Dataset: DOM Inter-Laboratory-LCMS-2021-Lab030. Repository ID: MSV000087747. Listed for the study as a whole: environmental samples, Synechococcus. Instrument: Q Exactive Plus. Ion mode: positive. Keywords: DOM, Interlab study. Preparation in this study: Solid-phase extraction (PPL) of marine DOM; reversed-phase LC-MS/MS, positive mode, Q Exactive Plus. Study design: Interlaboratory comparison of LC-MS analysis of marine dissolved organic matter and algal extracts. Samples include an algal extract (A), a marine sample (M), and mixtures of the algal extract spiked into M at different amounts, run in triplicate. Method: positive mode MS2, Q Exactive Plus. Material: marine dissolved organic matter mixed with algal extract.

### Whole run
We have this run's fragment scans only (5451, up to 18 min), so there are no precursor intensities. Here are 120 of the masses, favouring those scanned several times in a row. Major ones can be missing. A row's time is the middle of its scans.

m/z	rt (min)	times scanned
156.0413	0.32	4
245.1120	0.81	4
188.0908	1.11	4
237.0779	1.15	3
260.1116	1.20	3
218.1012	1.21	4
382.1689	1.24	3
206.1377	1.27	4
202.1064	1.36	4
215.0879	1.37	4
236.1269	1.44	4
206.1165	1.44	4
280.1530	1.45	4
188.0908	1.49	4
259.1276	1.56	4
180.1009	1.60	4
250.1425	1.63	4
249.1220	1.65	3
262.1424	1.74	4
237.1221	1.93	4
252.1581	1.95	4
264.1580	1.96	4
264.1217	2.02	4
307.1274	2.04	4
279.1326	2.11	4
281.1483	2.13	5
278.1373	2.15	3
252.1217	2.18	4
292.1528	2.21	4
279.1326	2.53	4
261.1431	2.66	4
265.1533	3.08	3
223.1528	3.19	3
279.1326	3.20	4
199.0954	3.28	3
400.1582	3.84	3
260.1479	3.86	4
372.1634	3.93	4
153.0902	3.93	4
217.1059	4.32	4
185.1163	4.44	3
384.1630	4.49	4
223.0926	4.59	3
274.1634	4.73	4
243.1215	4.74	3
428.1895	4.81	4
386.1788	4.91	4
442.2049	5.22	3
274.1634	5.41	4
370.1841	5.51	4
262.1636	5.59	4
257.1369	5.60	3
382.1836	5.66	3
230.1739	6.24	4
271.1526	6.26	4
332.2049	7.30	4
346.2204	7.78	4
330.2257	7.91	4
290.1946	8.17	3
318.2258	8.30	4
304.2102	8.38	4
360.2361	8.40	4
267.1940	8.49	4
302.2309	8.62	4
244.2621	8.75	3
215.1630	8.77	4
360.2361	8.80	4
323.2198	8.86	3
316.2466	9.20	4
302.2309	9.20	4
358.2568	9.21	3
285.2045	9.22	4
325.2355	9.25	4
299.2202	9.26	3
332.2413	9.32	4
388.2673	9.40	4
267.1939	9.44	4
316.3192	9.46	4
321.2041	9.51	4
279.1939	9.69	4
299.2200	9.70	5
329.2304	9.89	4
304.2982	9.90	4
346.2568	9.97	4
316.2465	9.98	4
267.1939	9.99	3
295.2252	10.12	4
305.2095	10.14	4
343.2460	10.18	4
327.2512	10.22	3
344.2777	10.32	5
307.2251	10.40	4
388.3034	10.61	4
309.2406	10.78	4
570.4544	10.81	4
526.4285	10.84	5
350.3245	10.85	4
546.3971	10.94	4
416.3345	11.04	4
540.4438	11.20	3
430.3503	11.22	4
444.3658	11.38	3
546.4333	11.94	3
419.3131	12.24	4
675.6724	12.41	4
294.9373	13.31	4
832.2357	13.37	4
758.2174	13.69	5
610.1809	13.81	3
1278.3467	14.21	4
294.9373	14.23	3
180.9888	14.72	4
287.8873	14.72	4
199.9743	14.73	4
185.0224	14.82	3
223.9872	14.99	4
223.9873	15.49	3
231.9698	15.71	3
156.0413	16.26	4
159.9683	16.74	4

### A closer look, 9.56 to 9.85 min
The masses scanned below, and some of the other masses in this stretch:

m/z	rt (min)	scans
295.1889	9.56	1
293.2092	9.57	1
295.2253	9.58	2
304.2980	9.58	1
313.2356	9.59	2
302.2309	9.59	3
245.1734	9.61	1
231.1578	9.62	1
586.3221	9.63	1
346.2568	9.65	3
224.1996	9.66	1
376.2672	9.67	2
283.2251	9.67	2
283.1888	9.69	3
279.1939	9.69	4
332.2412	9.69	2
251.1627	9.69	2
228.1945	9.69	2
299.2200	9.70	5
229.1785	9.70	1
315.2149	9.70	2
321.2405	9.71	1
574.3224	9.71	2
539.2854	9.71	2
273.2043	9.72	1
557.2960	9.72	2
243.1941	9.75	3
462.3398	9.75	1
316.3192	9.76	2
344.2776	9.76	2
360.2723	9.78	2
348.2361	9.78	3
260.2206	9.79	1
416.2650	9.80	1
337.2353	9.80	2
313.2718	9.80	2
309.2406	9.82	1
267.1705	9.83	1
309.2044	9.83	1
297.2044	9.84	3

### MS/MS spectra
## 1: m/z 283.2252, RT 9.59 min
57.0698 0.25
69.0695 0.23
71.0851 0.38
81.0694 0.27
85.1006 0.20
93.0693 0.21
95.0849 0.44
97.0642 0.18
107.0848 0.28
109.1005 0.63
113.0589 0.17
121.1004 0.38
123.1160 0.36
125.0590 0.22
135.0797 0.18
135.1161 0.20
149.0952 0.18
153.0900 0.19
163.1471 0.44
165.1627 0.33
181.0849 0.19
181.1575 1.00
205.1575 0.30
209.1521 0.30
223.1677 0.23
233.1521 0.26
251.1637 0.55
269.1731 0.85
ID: Tentative composition C17H31O3+. Confidence 0.82.
Peak formulas, by exact mass: m/z 223.1677 C14H23O2+; m/z 209.1521 C13H21O2+; m/z 205.1575 C14H21O+; m/z 181.1575 C12H21O+; m/z 165.1627 C12H21+; m/z 163.1471 C12H19+; m/z 153.0900 C9H13O2+; m/z 149.0952 C10H13O+; m/z 135.1161 C10H15+; m/z 135.0797 C9H11O+; m/z 125.0590 C7H9O2+; m/z 123.1160 C9H15+; m/z 113.0589 C6H9O2+; m/z 109.1005 C8H13+; m/z 107.0848 C8H11+; m/z 97.0642 C6H9O+; m/z 95.0849 C7H11+; m/z 93.0693 C7H9+; m/z 85.1006 C6H13+; m/z 81.0694 C6H9+; m/z 71.0851 C5H11+; m/z 69.0695 C5H9+; m/z 57.0698 C4H9+

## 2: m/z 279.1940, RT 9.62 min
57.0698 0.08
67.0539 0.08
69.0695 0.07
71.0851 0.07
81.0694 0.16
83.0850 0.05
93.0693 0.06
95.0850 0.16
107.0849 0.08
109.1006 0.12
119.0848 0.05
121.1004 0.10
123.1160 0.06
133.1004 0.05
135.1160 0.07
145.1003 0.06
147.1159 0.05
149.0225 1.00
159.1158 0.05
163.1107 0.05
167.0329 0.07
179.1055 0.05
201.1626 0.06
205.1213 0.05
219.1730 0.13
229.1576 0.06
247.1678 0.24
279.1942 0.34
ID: Composition C17H27O3+; not identified further.

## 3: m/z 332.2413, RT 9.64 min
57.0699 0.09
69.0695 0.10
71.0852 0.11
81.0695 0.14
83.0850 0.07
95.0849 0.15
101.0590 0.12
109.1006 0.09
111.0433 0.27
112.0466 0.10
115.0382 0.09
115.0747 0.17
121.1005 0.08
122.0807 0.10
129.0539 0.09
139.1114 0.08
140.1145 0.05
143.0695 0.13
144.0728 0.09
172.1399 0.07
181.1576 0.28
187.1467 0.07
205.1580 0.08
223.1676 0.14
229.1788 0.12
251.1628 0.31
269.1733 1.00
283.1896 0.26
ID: Likely formula C17H30O5 ([M+NH4]+, ion C17H34NO5+). Confidence 0.89.
Peak formulas, by exact mass: m/z 283.1896 C16H27O4+; m/z 269.1733 C15H25O4+; m/z 251.1628 C15H23O3+; m/z 229.1788 C13H25O3+; m/z 223.1676 C14H23O2+; m/z 205.1580 C14H21O+; m/z 187.1467 C14H19+; m/z 181.1576 C12H21O+; m/z 143.0695 C7H11O3+; m/z 139.1114 C9H15O+; m/z 129.0539 C6H9O3+; m/z 115.0747 C6H11O2+; m/z 115.0382 C5H7O3+; m/z 111.0433 C6H7O2+; m/z 109.1006 C8H13+; m/z 101.0590 C5H9O2+; m/z 95.0849 C7H11+; m/z 83.0850 C6H11+; m/z 81.0695 C6H9+; m/z 71.0852 C5H11+; m/z 69.0695 C5H9+; m/z 57.0699 C4H9+

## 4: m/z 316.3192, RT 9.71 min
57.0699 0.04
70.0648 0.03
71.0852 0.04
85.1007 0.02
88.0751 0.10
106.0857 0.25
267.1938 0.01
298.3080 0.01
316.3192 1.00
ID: Composition C19H42NO2+; not identified further. Confidence 1.00.
Peak formulas, by exact mass: m/z 316.3192 C19H42NO2+ (precursor); m/z 298.3080 C19H40NO+; m/z 85.1007 C6H13+; m/z 71.0852 C5H11+; m/z 57.0699 C4H9+

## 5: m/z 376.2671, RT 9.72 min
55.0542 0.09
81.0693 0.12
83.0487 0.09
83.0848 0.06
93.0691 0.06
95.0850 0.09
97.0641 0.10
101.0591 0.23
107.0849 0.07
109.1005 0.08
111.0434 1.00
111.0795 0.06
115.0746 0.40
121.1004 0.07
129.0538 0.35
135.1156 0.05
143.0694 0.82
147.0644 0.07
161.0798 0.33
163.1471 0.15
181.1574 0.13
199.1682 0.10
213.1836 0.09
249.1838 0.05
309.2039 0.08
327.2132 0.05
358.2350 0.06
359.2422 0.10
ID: Likely formula C19H34O6 ([M+NH4]+, ion C19H38NO6+). Confidence 0.99.
Peak formulas, by exact mass: m/z 309.2039 C18H29O4+; m/z 249.1838 C16H25O2+; m/z 213.1836 C13H25O2+; m/z 199.1682 C12H23O2+; m/z 181.1574 C12H21O+; m/z 163.1471 C12H19+; m/z 161.0798 C7H13O4+; m/z 147.0644 C6H11O4+; m/z 143.0694 C7H11O3+; m/z 135.1156 C10H15+; m/z 129.0538 C6H9O3+; m/z 115.0746 C6H11O2+; m/z 111.0795 C7H11O+; m/z 111.0434 C6H7O2+; m/z 109.1005 C8H13+; m/z 107.0849 C8H11+; m/z 101.0591 C5H9O2+; m/z 97.0641 C6H9O+; m/z 95.0850 C7H11+; m/z 93.0691 C7H9+; m/z 83.0848 C6H11+; m/z 83.0487 C5H7O+; m/z 81.0693 C6H9+; m/z 55.0542 C4H7+

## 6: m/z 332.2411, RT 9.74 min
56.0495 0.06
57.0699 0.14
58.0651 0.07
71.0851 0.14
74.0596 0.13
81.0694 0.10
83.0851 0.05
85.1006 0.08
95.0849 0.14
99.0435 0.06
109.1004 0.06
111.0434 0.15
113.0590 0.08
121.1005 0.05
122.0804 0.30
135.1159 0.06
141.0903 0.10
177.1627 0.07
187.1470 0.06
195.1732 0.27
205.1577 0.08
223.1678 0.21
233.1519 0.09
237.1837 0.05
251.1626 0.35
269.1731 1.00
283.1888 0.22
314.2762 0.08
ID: Composition C17H34NO5+; not identified further. Confidence 1.00.
Peak formulas, by exact mass: m/z 283.1888 C16H27O4+; m/z 269.1731 C15H25O4+; m/z 251.1626 C15H23O3+; m/z 237.1837 C15H25O2+; m/z 233.1519 C15H21O2+; m/z 223.1678 C14H23O2+; m/z 205.1577 C14H21O+; m/z 195.1732 C13H23O+; m/z 187.1470 C14H19+; m/z 177.1627 C13H21+; m/z 141.0903 C8H13O2+; m/z 135.1159 C10H15+; m/z 113.0590 C6H9O2+; m/z 111.0434 C6H7O2+; m/z 109.1004 C8H13+; m/z 99.0435 C5H7O2+; m/z 95.0849 C7H11+; m/z 85.1006 C6H13+; m/z 83.0851 C6H11+; m/z 81.0694 C6H9+; m/z 71.0851 C5H11+; m/z 57.0699 C4H9+

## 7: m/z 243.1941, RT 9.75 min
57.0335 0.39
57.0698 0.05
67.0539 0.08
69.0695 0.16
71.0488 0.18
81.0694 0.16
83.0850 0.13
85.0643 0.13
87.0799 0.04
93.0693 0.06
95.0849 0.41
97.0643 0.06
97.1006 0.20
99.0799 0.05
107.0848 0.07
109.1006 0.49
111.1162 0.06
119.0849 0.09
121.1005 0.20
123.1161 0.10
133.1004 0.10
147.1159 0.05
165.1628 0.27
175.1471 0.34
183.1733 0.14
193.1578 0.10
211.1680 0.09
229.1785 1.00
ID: Composition C14H27O3+; not identified further. Confidence 1.00.
Peak formulas, by exact mass: m/z 229.1785 C13H25O3+; m/z 211.1680 C13H23O2+; m/z 193.1578 C13H21O+; m/z 183.1733 C12H23O+; m/z 175.1471 C13H19+; m/z 165.1628 C12H21+; m/z 147.1159 C11H15+; m/z 133.1004 C10H13+; m/z 123.1161 C9H15+; m/z 119.0849 C9H11+; m/z 111.1162 C8H15+; m/z 109.1006 C8H13+; m/z 107.0848 C8H11+; m/z 99.0799 C6H11O+; m/z 97.1006 C7H13+; m/z 97.0643 C6H9O+; m/z 95.0849 C7H11+; m/z 93.0693 C7H9+; m/z 87.0799 C5H11O+; m/z 85.0643 C5H9O+; m/z 83.0850 C6H11+; m/z 81.0694 C6H9+; m/z 71.0488 C4H7O+; m/z 69.0695 C5H9+; m/z 67.0539 C5H7+; m/z 57.0698 C4H9+; m/z 57.0335 C3H5O+

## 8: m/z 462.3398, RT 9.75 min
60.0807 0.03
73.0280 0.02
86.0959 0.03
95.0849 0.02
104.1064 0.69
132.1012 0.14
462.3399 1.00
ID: Composition C24H48NO7+; not identified further. Confidence 0.90.
Peak formulas, by exact mass: m/z 462.3399 C24H48NO7+ (precursor); m/z 132.1012 C6H14NO2+; m/z 104.1064 C5H14NO+; m/z 60.0807 C3H10N+

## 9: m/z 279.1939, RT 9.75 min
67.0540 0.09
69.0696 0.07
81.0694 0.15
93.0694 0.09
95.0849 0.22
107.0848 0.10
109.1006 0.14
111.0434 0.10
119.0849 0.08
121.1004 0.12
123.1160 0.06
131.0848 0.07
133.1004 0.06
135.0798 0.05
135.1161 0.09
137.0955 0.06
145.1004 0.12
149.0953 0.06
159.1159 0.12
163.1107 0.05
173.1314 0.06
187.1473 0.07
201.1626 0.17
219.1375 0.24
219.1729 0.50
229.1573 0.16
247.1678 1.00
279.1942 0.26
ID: Composition C17H27O3+; not identified further. Confidence 1.00.
Peak formulas, by exact mass: m/z 279.1942 C17H27O3+ (precursor); m/z 247.1678 C16H23O2+; m/z 229.1573 C16H21O+; m/z 219.1729 C15H23O+; m/z 219.1375 C14H19O2+; m/z 201.1626 C15H21+; m/z 187.1473 C14H19+; m/z 173.1314 C13H17+; m/z 163.1107 C11H15O+; m/z 159.1159 C12H15+; m/z 149.0953 C10H13O+; m/z 145.1004 C11H13+; m/z 137.0955 C9H13O+; m/z 135.1161 C10H15+; m/z 135.0798 C9H11O+; m/z 133.1004 C10H13+; m/z 131.0848 C10H11+; m/z 123.1160 C9H15+; m/z 119.0849 C9H11+; m/z 111.0434 C6H7O2+; m/z 109.1006 C8H13+; m/z 107.0848 C8H11+; m/z 95.0849 C7H11+; m/z 93.0694 C7H9+; m/z 81.0694 C6H9+; m/z 69.0696 C5H9+; m/z 67.0540 C5H7+

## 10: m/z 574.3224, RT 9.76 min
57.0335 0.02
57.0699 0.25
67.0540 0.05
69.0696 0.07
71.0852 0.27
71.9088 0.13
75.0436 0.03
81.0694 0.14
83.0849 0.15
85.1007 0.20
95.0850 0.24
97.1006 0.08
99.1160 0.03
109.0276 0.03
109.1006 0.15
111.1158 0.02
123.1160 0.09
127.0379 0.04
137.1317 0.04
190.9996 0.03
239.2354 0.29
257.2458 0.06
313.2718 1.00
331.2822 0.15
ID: A weak lead: SQMG 16:0, C25H48O11S, [M+NH4]+. Confidence 0.68.
Peak formulas, by exact mass: m/z 331.2822 C19H39O4+; m/z 313.2718 C19H37O3+; m/z 257.2458 C16H33O2+; m/z 239.2354 C16H31O+; m/z 123.1160 C9H15+; m/z 109.1006 C8H13+; m/z 97.1006 C7H13+; m/z 95.0850 C7H11+; m/z 85.1007 C6H13+; m/z 83.0849 C6H11+; m/z 81.0694 C6H9+; m/z 71.0852 C5H11+; m/z 69.0696 C5H9+; m/z 67.0540 C5H7+; m/z 57.0699 C4H9+

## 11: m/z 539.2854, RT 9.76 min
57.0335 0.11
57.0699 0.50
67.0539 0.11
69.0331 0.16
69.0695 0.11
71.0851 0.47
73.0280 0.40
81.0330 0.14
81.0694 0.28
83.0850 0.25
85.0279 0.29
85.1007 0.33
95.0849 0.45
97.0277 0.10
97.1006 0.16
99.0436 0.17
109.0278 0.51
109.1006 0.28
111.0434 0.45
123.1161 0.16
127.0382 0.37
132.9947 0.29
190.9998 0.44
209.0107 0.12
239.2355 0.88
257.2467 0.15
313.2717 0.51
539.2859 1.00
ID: Elutes with scan 10, and together they fit one molecule, C25H48O11S, as [M+NH4]+ there and [M+H-H2O]+ here. That would make the ion C25H47O10S+.
Peak formulas, by exact mass: m/z 539.2859 C25H47O10S+ (precursor); m/z 313.2717 C19H37O3+; m/z 257.2467 C16H33O2+; m/z 239.2355 C16H31O+; m/z 209.0107 C6H9O6S+; m/z 190.9998 C6H7O5S+; m/z 132.9947 C4H5O3S+; m/z 127.0382 C6H7O3+; m/z 123.1161 C9H15+; m/z 111.0434 C6H7O2+; m/z 109.1006 C8H13+; m/z 109.0278 C6H5O2+; m/z 99.0436 C5H7O2+; m/z 97.1006 C7H13+; m/z 97.0277 C5H5O2+; m/z 95.0849 C7H11+; m/z 85.1007 C6H13+; m/z 85.0279 C4H5O2+; m/z 83.0850 C6H11+; m/z 81.0694 C6H9+; m/z 81.0330 C5H5O+; m/z 73.0280 C3H5O2+; m/z 71.0851 C5H11+; m/z 69.0695 C5H9+; m/z 69.0331 C4H5O+; m/z 67.0539 C5H7+; m/z 57.0699 C4H9+; m/z 57.0335 C3H5O+

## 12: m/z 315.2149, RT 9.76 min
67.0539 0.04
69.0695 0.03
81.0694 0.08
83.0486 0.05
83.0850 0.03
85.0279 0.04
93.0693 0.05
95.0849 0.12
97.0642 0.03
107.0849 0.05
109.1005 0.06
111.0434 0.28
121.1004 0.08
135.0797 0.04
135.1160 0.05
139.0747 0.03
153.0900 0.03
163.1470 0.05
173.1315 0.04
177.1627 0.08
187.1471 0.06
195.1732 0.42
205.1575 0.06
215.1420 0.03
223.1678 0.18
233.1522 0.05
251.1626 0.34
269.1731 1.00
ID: Appears at about the same time as scan 3, and the two masses fit one molecule, C17H30O5, as [M+NH4]+ there and [M+H]+ here. So this ion is probably C17H31O5+.
Peak formulas, by exact mass: m/z 269.1731 C15H25O4+; m/z 251.1626 C15H23O3+; m/z 233.1522 C15H21O2+; m/z 223.1678 C14H23O2+; m/z 205.1575 C14H21O+; m/z 195.1732 C13H23O+; m/z 187.1471 C14H19+; m/z 177.1627 C13H21+; m/z 163.1470 C12H19+; m/z 135.1160 C10H15+; m/z 111.0434 C6H7O2+; m/z 109.1005 C8H13+; m/z 107.0849 C8H11+; m/z 95.0849 C7H11+; m/z 93.0693 C7H9+; m/z 83.0486 C5H7O+; m/z 81.0694 C6H9+

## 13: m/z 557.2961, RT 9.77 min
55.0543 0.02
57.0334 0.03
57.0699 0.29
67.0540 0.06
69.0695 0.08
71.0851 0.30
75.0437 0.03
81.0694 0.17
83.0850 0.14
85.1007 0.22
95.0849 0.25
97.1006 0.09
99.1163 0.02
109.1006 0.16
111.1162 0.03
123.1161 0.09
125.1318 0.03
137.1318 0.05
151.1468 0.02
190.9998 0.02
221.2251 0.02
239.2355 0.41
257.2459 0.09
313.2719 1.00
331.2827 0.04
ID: Comes out with scan 10, and together they fit one molecule, C25H48O11S, as [M+NH4]+ there and [M+H]+ here. Probably SQMG 16:0, C25H48O11S, as [M+H]+. Confidence 0.73.
Peak formulas, by exact mass: m/z 331.2827 C19H39O4+; m/z 313.2719 C19H37O3+; m/z 257.2459 C16H33O2+; m/z 239.2355 C16H31O+; m/z 137.1318 C10H17+; m/z 123.1161 C9H15+; m/z 109.1006 C8H13+; m/z 97.1006 C7H13+; m/z 95.0849 C7H11+; m/z 85.1007 C6H13+; m/z 83.0850 C6H11+; m/z 81.0694 C6H9+; m/z 71.0851 C5H11+; m/z 69.0695 C5H9+; m/z 67.0540 C5H7+; m/z 57.0699 C4H9+

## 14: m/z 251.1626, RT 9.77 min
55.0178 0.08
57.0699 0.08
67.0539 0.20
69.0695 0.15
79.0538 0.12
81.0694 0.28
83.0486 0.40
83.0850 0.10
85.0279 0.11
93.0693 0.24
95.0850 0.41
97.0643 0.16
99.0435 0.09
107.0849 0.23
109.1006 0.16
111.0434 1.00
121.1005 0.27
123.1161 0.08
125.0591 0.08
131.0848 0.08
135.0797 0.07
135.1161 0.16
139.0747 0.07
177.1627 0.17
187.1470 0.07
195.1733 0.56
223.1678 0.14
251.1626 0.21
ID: Composition C15H23O3+; not identified further. Confidence 1.00.
Peak formulas, by exact mass: m/z 251.1626 C15H23O3+ (precursor); m/z 223.1678 C14H23O2+; m/z 195.1733 C13H23O+; m/z 187.1470 C14H19+; m/z 177.1627 C13H21+; m/z 139.0747 C8H11O2+; m/z 135.1161 C10H15+; m/z 135.0797 C9H11O+; m/z 131.0848 C10H11+; m/z 125.0591 C7H9O2+; m/z 123.1161 C9H15+; m/z 111.0434 C6H7O2+; m/z 109.1006 C8H13+; m/z 107.0849 C8H11+; m/z 99.0435 C5H7O2+; m/z 97.0643 C6H9O+; m/z 95.0850 C7H11+; m/z 93.0693 C7H9+; m/z 85.0279 C4H5O2+; m/z 83.0850 C6H11+; m/z 83.0486 C5H7O+; m/z 81.0694 C6H9+; m/z 79.0538 C6H7+; m/z 69.0695 C5H9+; m/z 67.0539 C5H7+; m/z 57.0699 C4H9+; m/z 55.0178 C3H3O+

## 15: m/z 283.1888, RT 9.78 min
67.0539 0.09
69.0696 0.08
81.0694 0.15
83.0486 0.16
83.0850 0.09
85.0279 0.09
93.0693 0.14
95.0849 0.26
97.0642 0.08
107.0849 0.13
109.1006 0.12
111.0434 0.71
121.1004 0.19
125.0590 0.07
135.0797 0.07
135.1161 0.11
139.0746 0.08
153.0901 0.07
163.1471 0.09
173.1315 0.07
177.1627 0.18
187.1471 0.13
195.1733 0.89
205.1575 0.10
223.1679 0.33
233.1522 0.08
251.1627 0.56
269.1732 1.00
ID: Likely formula C16H26O4 ([M+H]+, ion C16H27O4+). Confidence 0.88.
Peak formulas, by exact mass: m/z 269.1732 C15H25O4+; m/z 251.1627 C15H23O3+; m/z 233.1522 C15H21O2+; m/z 223.1679 C14H23O2+; m/z 205.1575 C14H21O+; m/z 195.1733 C13H23O+; m/z 187.1471 C14H19+; m/z 177.1627 C13H21+; m/z 173.1315 C13H17+; m/z 163.1471 C12H19+; m/z 153.0901 C9H13O2+; m/z 139.0746 C8H11O2+; m/z 135.1161 C10H15+; m/z 135.0797 C9H11O+; m/z 125.0590 C7H9O2+; m/z 111.0434 C6H7O2+; m/z 109.1006 C8H13+; m/z 107.0849 C8H11+; m/z 97.0642 C6H9O+; m/z 95.0849 C7H11+; m/z 93.0693 C7H9+; m/z 85.0279 C4H5O2+; m/z 83.0850 C6H11+; m/z 83.0486 C5H7O+; m/z 81.0694 C6H9+; m/z 69.0696 C5H9+; m/z 67.0539 C5H7+

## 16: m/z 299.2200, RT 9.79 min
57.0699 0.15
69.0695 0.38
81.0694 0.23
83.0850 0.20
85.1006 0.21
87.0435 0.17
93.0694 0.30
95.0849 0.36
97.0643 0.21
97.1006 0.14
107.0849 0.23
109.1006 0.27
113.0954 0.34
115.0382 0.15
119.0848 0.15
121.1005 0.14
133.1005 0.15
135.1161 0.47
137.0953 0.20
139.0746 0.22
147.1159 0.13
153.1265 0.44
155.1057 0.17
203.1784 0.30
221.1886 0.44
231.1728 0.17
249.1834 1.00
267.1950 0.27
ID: Composition C17H31O4+; not identified further. Confidence 1.00.
Peak formulas, by exact mass: m/z 249.1834 C16H25O2+; m/z 231.1728 C16H23O+; m/z 221.1886 C15H25O+; m/z 203.1784 C15H23+; m/z 155.1057 C9H15O2+; m/z 153.1265 C10H17O+; m/z 147.1159 C11H15+; m/z 139.0746 C8H11O2+; m/z 137.0953 C9H13O+; m/z 135.1161 C10H15+; m/z 133.1005 C10H13+; m/z 119.0848 C9H11+; m/z 115.0382 C5H7O3+; m/z 113.0954 C7H13O+; m/z 109.1006 C8H13+; m/z 107.0849 C8H11+; m/z 97.1006 C7H13+; m/z 97.0643 C6H9O+; m/z 95.0849 C7H11+; m/z 93.0694 C7H9+; m/z 87.0435 C4H7O2+; m/z 85.1006 C6H13+; m/z 83.0850 C6H11+; m/z 81.0694 C6H9+; m/z 69.0695 C5H9+; m/z 57.0699 C4H9+

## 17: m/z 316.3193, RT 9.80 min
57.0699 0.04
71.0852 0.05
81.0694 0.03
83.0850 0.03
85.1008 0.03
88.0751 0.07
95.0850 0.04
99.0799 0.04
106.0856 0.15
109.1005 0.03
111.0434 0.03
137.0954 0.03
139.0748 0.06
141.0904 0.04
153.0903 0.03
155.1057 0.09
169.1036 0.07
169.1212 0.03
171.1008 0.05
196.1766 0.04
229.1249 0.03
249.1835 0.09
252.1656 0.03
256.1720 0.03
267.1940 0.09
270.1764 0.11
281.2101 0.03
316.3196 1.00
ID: Tentative composition C19H42NO2+.

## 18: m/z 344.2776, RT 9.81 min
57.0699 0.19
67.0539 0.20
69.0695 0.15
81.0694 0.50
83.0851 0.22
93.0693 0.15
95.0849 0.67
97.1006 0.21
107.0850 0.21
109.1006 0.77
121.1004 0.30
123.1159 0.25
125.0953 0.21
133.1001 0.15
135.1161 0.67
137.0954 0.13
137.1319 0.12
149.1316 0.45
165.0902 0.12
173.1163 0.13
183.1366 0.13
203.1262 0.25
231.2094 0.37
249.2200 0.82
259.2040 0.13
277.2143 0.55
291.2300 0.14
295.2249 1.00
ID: Composition C19H38NO4+; not identified further. Confidence 1.00.
Peak formulas, by exact mass: m/z 295.2249 C18H31O3+; m/z 291.2300 C19H31O2+; m/z 277.2143 C18H29O2+; m/z 259.2040 C18H27O+; m/z 249.2200 C17H29O+; m/z 231.2094 C17H27+; m/z 203.1262 C10H19O4+; m/z 183.1366 C11H19O2+; m/z 173.1163 C9H17O3+; m/z 165.0902 C10H13O2+; m/z 149.1316 C11H17+; m/z 137.1319 C10H17+; m/z 137.0954 C9H13O+; m/z 135.1161 C10H15+; m/z 133.1001 C10H13+; m/z 125.0953 C8H13O+; m/z 123.1159 C9H15+; m/z 109.1006 C8H13+; m/z 107.0850 C8H11+; m/z 97.1006 C7H13+; m/z 95.0849 C7H11+; m/z 93.0693 C7H9+; m/z 83.0851 C6H11+; m/z 81.0694 C6H9+; m/z 69.0695 C5H9+; m/z 67.0539 C5H7+; m/z 57.0699 C4H9+

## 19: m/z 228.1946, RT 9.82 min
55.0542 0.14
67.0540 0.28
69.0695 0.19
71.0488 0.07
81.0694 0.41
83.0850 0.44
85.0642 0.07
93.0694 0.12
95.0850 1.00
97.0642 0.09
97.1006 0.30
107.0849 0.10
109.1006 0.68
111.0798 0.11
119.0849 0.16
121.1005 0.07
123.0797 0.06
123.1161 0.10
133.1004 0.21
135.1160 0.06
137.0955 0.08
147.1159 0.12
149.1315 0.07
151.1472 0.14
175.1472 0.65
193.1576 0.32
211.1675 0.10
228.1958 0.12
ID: Composition C13H26NO2+; not identified further. Confidence 1.00.
Peak formulas, by exact mass: m/z 228.1958 C13H26NO2+ (precursor); m/z 211.1675 C13H23O2+; m/z 193.1576 C13H21O+; m/z 175.1472 C13H19+; m/z 151.1472 C11H19+; m/z 149.1315 C11H17+; m/z 147.1159 C11H15+; m/z 135.1160 C10H15+; m/z 133.1004 C10H13+; m/z 123.1161 C9H15+; m/z 123.0797 C8H11O+; m/z 119.0849 C9H11+; m/z 111.0798 C7H11O+; m/z 109.1006 C8H13+; m/z 107.0849 C8H11+; m/z 97.1006 C7H13+; m/z 97.0642 C6H9O+; m/z 95.0850 C7H11+; m/z 93.0694 C7H9+; m/z 85.0642 C5H9O+; m/z 83.0850 C6H11+; m/z 81.0694 C6H9+; m/z 71.0488 C4H7O+; m/z 69.0695 C5H9+; m/z 67.0540 C5H7+; m/z 55.0542 C4H7+

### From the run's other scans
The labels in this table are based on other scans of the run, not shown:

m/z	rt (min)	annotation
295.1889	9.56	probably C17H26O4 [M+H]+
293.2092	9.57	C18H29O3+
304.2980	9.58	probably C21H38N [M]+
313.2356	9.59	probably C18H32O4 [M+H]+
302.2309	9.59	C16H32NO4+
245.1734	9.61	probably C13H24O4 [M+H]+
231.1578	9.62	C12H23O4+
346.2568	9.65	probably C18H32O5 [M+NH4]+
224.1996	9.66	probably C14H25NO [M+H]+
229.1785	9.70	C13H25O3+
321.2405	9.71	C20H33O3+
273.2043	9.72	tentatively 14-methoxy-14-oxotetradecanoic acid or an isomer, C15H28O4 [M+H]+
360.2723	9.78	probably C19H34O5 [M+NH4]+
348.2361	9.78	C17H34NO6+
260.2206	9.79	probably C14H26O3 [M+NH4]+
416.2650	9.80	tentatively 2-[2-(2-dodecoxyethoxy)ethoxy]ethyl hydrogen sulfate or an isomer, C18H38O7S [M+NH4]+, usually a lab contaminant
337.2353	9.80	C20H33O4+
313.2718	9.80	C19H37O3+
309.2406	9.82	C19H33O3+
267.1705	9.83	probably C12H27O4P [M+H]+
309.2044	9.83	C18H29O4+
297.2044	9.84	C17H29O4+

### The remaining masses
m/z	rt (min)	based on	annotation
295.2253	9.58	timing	probably [M+H-H2O]+ of the molecule that gives 313.2356 (C18H32O4)
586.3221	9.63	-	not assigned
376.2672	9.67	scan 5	probably C19H34O6 [M+NH4]+
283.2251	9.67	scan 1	tentatively C17H31O3+
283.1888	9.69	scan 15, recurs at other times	probably C16H26O4 [M+H]+ (perhaps background, or a peak's tail)
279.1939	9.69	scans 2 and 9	probably C17H27O3+
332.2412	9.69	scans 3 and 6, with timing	probably [M+NH4]+ of the molecule that gives 315.2149 (C17H30O5)
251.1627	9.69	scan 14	C15H23O3+
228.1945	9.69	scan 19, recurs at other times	C13H26NO2+ (perhaps background, or a peak's tail)
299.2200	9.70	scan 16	C17H31O4+
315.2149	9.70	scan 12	probably C17H30O5 [M+H]+
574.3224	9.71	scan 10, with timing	probably [M+NH4]+ of the molecule that gives 557.2960 (likely SQMG 16:0)
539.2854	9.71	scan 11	probably C25H47O10S+
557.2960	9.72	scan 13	likely SQMG 16:0, C25H48O11S [M+H]+
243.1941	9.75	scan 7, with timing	probably [M+H]+ of the molecule that gives 260.2206 (C14H26O3)
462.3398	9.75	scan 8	C24H48NO7+
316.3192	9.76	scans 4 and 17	C19H42NO2+
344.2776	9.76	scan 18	C19H38NO4+

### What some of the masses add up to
- At 9.59 min, 2 masses probably come from one molecule, C18H32O4: 313.2356 [M+H]+ and 295.2253 [M+H-H2O]+.
- At 9.70 min, 2 masses probably come from one molecule, C17H30O5: 315.2149 [M+H]+ and 332.2412 [M+NH4]+.
- At 9.72 min, 2 masses probably come from one molecule, likely SQMG 16:0 (C25H48O11S): 557.2960 [M+H]+ and 574.3224 [M+NH4]+.
- At 9.79 min, 2 masses probably come from one molecule, C14H26O3: 260.2206 [M+NH4]+ and 243.1941 [M+H]+.